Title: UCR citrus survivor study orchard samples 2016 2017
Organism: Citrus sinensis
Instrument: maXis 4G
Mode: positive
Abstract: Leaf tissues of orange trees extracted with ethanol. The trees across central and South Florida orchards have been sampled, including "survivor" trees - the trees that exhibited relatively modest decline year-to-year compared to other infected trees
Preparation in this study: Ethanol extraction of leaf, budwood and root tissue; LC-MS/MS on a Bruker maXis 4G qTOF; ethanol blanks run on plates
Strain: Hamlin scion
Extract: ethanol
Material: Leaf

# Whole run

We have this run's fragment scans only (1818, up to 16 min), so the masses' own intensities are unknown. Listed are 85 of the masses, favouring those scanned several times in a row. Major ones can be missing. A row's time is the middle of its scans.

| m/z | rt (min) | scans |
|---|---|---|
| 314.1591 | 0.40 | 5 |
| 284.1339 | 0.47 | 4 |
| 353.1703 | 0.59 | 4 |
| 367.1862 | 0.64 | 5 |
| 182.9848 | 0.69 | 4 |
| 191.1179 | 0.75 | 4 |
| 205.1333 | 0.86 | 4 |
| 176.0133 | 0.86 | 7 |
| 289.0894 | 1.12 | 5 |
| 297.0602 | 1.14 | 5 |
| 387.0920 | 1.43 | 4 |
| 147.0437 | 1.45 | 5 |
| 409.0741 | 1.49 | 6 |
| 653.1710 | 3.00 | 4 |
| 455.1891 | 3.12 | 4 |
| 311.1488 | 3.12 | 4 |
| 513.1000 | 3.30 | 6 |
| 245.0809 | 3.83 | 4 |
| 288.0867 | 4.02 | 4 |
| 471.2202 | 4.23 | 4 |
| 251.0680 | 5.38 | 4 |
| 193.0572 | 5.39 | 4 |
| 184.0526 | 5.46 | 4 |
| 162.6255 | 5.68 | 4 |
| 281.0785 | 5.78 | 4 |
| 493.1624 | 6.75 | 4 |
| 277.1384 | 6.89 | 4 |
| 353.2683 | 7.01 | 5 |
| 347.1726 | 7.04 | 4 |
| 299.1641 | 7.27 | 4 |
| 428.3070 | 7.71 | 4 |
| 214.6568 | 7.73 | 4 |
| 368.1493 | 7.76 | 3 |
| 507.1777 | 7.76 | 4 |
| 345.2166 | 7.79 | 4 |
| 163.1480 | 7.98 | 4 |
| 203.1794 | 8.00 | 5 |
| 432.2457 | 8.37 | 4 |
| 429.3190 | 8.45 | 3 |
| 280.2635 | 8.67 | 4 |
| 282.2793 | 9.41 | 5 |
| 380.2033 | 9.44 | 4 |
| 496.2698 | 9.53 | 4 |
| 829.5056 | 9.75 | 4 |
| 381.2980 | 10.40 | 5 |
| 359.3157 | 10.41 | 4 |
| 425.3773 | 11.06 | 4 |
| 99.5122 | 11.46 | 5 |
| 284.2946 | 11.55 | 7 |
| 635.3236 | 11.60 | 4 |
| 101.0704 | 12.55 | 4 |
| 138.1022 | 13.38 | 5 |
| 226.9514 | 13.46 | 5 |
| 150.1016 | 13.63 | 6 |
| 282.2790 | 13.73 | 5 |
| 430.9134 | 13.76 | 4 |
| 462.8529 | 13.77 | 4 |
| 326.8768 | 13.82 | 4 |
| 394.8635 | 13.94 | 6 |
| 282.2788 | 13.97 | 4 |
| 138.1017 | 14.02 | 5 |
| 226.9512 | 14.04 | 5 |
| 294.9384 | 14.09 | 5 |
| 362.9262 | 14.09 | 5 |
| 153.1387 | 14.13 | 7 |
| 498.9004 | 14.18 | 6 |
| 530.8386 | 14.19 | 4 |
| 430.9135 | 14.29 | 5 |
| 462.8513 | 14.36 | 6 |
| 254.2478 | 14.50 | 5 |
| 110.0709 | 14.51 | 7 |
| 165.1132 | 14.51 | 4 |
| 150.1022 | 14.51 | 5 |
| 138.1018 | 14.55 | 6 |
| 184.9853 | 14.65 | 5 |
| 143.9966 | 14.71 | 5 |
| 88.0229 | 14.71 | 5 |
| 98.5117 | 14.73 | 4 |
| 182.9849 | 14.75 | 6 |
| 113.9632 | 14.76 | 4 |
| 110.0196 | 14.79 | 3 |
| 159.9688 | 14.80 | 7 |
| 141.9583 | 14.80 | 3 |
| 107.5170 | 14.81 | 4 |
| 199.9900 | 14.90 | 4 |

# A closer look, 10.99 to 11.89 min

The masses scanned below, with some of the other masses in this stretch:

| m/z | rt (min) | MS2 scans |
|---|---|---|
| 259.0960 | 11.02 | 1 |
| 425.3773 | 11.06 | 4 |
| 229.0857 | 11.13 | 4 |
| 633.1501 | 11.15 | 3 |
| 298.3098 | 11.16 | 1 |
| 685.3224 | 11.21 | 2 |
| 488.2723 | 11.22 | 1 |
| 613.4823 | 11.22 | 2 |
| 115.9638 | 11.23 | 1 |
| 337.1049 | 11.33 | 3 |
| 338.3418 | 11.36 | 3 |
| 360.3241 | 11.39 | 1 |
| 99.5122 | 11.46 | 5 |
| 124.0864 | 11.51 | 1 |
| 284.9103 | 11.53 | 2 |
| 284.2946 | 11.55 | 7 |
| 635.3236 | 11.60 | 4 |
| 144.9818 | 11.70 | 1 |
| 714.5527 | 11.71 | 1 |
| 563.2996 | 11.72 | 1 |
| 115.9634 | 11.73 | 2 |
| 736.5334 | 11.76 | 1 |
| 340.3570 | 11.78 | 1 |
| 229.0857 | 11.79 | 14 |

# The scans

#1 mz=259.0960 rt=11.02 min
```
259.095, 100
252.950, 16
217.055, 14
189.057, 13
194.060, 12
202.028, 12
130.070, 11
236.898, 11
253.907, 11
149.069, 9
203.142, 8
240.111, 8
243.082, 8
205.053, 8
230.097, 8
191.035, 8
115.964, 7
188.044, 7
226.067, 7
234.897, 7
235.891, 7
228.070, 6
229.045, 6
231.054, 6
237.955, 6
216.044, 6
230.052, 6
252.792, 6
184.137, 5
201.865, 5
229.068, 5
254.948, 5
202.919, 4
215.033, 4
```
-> Ion formula C15H15O4+; adduct and structure open. This scan alone may not settle the call.

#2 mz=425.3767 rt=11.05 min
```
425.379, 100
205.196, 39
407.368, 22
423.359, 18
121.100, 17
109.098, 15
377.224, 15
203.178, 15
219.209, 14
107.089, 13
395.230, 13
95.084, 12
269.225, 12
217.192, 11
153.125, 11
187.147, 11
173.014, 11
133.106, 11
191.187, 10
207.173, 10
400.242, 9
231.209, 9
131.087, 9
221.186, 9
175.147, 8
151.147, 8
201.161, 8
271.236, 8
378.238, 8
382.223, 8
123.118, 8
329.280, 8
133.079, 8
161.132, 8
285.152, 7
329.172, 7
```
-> Ion formula C30H49O+; adduct and structure open. This scan alone may not settle the call.

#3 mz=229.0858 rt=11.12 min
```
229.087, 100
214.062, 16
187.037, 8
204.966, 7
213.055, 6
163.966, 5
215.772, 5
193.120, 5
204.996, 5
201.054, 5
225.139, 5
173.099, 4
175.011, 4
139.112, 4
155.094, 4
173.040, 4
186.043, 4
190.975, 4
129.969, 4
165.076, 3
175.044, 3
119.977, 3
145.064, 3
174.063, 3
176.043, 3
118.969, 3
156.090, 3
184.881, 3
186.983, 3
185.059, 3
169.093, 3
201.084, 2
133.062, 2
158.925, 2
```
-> Ion formula C14H13O3+; adduct and structure open.

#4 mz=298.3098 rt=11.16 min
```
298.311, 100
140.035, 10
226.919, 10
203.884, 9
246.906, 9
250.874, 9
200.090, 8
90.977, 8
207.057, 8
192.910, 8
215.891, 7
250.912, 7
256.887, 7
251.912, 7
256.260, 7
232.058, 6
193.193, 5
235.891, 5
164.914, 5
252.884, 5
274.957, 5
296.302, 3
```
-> Best ion formula, uncertain: C19H40NO+. This scan alone may not settle the call.

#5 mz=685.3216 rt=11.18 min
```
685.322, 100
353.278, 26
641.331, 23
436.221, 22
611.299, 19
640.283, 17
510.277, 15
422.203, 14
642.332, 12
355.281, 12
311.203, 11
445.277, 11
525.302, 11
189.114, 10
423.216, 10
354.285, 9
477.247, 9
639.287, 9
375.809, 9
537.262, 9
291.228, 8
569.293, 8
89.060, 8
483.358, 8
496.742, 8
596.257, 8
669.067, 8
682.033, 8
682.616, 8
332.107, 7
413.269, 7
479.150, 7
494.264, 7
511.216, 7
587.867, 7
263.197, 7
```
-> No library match. No formula scored well. Precursor loses CO2 to 641.331. Fragments with one fitting formula: 89.060 C4H9O2+. Often a marker: 89.060 (polyethylene glycol unit); isomers are possible.

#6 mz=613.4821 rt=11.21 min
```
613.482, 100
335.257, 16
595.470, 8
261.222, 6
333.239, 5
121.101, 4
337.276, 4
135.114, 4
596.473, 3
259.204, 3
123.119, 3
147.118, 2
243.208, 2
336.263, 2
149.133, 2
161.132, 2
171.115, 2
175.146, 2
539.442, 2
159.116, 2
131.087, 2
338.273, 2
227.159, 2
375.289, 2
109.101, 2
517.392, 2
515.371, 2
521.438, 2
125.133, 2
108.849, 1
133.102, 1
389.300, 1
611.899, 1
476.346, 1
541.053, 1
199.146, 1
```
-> Likely formula C39H64O5 ([M+H]+, ion C39H65O5+). Class: Glycerolipids. This scan alone may not settle the call.
Annotated peaks:
- 109.101 C8H13+
- 121.101 C9H13+
- 125.133 C9H17+
- 149.133 C11H17+
- 159.116 C12H15+
- 161.132 C12H17+
- 261.222 C18H29O+
- 335.257 C21H35O3+
- 375.289 C24H39O3+
- 595.470 C39H63O4+
- 613.482 C39H65O5+ (precursor)

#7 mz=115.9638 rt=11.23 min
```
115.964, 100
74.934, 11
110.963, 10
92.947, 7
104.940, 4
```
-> Likely inorganic or metal-containing ion.

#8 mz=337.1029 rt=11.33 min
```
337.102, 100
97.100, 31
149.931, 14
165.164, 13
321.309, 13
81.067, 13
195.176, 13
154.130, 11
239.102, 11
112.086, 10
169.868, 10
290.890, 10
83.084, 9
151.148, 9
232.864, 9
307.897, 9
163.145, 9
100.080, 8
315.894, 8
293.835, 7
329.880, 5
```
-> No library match. No formula scored well. Fragments with one fitting formula: 151.148 C11H19+, 112.086 C5H10N3+.

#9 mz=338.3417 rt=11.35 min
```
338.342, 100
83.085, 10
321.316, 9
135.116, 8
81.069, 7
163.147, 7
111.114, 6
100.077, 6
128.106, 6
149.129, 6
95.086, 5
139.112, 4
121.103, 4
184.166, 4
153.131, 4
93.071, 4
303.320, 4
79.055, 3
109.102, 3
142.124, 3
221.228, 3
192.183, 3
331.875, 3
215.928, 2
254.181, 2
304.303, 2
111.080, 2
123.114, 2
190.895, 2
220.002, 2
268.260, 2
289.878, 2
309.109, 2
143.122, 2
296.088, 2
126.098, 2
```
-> Ion formula C22H44NO+; adduct and structure open.

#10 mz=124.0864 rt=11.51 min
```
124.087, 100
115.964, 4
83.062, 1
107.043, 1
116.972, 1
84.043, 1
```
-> Best ion formula, uncertain: C6H10N3+. This scan alone may not settle the call.

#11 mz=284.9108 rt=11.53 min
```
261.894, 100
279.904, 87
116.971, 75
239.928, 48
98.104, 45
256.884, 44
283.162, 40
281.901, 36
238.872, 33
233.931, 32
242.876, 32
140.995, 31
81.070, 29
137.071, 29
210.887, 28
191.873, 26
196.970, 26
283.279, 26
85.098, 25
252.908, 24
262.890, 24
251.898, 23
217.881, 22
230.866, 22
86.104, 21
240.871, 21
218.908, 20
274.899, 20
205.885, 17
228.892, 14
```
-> Likely inorganic or metal-containing ion.

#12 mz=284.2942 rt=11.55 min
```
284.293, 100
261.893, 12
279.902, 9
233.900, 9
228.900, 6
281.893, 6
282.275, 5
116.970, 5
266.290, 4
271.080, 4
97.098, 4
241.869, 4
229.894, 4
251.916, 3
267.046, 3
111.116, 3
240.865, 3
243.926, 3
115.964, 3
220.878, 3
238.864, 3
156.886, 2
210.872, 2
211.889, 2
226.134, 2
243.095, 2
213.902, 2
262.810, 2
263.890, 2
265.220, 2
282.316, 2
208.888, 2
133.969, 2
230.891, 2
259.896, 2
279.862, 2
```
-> Best ion formula, uncertain: C18H38NO+. This scan alone may not settle the call.

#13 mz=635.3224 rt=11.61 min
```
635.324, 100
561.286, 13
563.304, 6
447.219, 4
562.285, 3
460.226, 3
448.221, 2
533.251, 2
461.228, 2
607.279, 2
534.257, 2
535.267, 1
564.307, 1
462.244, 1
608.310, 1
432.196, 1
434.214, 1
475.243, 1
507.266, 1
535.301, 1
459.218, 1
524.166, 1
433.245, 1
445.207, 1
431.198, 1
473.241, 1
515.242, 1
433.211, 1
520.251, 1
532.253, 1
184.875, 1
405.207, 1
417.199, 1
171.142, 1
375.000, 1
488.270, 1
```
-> Best ion formula, uncertain: C38H43N4O5+. Class: Tetrapyrroles and derivatives.
Annotated peaks:
- 432.196 C30H26NO2+
- 433.211 C26H29N2O4+
- 433.245 C22H33N4O5+
- 459.218 C30H27N4O+
- 460.226 C32H30NO2+
- 488.270 C33H34N3O+
- 561.286 C35H37N4O3+
- 563.304 C37H41NO4+•
- 608.310 C37H42N3O5+
- 635.324 C38H43N4O5+ (precursor)

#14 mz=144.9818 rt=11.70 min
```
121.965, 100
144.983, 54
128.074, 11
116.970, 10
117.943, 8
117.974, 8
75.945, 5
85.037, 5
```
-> Likely inorganic or metal-containing ion.

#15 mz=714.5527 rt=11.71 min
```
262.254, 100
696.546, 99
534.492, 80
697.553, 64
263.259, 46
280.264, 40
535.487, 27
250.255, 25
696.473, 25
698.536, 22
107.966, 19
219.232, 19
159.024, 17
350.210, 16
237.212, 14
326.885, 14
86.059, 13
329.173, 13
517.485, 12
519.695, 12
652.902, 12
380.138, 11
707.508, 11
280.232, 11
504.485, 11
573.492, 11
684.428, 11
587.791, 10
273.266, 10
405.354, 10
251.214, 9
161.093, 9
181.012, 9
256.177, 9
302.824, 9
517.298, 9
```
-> Tentatively the lipid HexCer 34:2;O3 (C40H75NO9, [M+H]+).

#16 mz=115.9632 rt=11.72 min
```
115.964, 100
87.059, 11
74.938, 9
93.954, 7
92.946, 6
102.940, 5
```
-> Likely inorganic or metal-containing ion.

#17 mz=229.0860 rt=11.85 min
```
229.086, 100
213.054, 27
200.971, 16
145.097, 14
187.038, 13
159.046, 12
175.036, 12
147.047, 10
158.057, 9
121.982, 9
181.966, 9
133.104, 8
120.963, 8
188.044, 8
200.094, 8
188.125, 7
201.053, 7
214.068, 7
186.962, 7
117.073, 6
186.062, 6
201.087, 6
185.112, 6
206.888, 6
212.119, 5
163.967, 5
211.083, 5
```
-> Ion formula C14H13O3+; adduct and structure open.

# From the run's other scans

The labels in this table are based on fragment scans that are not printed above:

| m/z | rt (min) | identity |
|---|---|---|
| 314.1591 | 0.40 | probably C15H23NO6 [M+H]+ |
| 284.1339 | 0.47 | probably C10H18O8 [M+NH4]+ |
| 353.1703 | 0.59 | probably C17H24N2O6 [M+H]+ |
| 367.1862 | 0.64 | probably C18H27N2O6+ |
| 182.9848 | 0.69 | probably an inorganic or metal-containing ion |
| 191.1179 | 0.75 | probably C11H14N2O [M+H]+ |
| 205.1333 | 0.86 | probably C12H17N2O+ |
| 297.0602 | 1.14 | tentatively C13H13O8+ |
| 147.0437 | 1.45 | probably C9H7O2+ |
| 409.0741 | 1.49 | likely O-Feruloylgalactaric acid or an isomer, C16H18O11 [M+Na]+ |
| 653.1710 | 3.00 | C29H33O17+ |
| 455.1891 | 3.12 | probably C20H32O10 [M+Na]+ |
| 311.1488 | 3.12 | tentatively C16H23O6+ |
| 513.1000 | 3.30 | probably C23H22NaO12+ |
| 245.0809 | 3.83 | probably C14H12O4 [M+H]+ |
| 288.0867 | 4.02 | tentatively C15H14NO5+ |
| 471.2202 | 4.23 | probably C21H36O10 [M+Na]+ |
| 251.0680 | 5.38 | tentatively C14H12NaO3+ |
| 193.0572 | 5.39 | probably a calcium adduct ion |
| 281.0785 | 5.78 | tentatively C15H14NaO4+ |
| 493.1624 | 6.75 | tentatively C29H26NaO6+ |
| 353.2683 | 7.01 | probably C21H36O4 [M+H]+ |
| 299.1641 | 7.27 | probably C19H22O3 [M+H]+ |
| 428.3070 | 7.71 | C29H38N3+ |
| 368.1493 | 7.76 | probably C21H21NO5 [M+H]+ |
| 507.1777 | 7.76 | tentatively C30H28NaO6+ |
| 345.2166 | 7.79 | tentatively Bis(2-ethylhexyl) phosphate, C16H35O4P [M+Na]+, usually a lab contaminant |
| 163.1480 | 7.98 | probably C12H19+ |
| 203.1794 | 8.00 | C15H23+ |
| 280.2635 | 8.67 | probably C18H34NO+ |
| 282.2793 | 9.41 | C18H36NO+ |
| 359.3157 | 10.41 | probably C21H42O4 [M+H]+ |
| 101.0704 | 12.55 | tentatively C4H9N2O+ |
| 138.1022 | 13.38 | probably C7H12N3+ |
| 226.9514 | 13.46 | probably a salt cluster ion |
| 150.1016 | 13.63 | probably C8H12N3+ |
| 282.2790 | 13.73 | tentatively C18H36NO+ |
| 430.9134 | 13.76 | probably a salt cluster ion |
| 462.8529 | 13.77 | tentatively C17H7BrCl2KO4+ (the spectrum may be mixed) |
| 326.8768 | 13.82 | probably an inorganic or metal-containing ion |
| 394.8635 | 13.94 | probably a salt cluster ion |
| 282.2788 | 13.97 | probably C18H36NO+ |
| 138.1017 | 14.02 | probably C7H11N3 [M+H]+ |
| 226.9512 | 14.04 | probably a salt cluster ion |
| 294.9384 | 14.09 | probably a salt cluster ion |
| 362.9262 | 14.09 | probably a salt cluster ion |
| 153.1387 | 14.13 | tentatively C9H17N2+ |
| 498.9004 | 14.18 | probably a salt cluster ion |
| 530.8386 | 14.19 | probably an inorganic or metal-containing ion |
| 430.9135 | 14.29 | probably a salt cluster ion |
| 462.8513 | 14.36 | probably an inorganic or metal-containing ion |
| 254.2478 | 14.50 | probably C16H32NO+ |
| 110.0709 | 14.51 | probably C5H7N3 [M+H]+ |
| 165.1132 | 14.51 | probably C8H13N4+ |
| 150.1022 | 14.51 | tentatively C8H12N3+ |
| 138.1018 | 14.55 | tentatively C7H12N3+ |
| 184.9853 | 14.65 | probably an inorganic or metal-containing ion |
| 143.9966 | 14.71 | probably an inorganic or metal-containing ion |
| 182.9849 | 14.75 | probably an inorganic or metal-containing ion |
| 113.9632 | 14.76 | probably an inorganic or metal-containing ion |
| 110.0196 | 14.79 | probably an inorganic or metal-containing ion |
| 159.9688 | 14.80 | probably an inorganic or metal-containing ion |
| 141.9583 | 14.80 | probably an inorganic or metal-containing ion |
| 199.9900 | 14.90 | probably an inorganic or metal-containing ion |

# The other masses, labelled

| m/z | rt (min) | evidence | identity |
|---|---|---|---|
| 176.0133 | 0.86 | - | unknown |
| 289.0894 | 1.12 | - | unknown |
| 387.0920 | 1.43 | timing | probably [M+H]+ of the molecule that gives 409.0741 (likely O-Feruloylgalactaric acid or an isomer) |
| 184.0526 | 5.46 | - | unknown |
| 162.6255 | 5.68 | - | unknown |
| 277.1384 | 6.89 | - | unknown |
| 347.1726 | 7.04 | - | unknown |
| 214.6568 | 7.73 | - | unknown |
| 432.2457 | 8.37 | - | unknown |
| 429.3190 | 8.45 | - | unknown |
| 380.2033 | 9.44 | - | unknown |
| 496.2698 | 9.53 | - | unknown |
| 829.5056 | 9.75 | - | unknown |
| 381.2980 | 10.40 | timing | probably [M+Na]+ of the molecule that gives 359.3157 (C21H42O4) |
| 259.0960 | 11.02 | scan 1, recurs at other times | probably C15H15O4+ (perhaps background, or a peak's tail) |
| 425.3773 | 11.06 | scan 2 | probably C30H49O+ |
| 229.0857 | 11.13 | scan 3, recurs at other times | probably C14H13O3+ (perhaps background, or a peak's tail) |
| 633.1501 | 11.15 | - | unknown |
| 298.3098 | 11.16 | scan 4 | tentatively C19H40NO+ |
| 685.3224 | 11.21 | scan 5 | unknown |
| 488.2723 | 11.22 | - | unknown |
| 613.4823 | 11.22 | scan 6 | probably C39H64O5 [M+H]+ |
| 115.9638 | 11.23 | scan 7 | probably an inorganic or metal-containing ion |
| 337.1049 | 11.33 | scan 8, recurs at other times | unknown (perhaps background, or a peak's tail) |
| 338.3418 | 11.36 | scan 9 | probably C22H44NO+ |
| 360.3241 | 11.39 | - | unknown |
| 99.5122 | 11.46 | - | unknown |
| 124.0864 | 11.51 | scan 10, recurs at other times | tentatively C6H10N3+ (perhaps background, or a peak's tail) |
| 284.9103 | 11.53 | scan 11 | probably an inorganic or metal-containing ion |
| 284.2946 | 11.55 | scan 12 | tentatively C18H38NO+ |
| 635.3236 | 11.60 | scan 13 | tentatively C38H43N4O5+ |
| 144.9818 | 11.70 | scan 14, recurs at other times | probably an inorganic or metal-containing ion (perhaps background, or a peak's tail) |
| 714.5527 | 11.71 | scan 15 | tentatively HexCer 34:2;O3, C40H75NO9 [M+H]+ |
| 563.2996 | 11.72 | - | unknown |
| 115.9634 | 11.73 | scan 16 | probably an inorganic or metal-containing ion |
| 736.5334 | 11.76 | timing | probably [M+Na]+ of the molecule that gives 714.5527 (tentatively HexCer 34:2;O3) |
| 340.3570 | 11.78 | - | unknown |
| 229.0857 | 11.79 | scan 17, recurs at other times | probably C14H13O3+ (perhaps background, or a peak's tail) |
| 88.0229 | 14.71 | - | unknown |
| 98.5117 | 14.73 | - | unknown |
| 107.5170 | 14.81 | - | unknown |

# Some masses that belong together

- At 1.49 min, 2 masses probably come from one molecule, likely O-Feruloylgalactaric acid or an isomer (C16H18O11): 409.0741 [M+Na]+ and 387.0920 [M+H]+.
- At 10.41 min, 2 masses probably come from one molecule, C21H42O4: 359.3157 [M+H]+ and 381.2980 [M+Na]+.
- At 11.71 min, 2 masses probably come from one molecule, tentatively HexCer 34:2;O3 (C40H75NO9): 714.5527 [M+H]+ and 736.5334 [M+Na]+.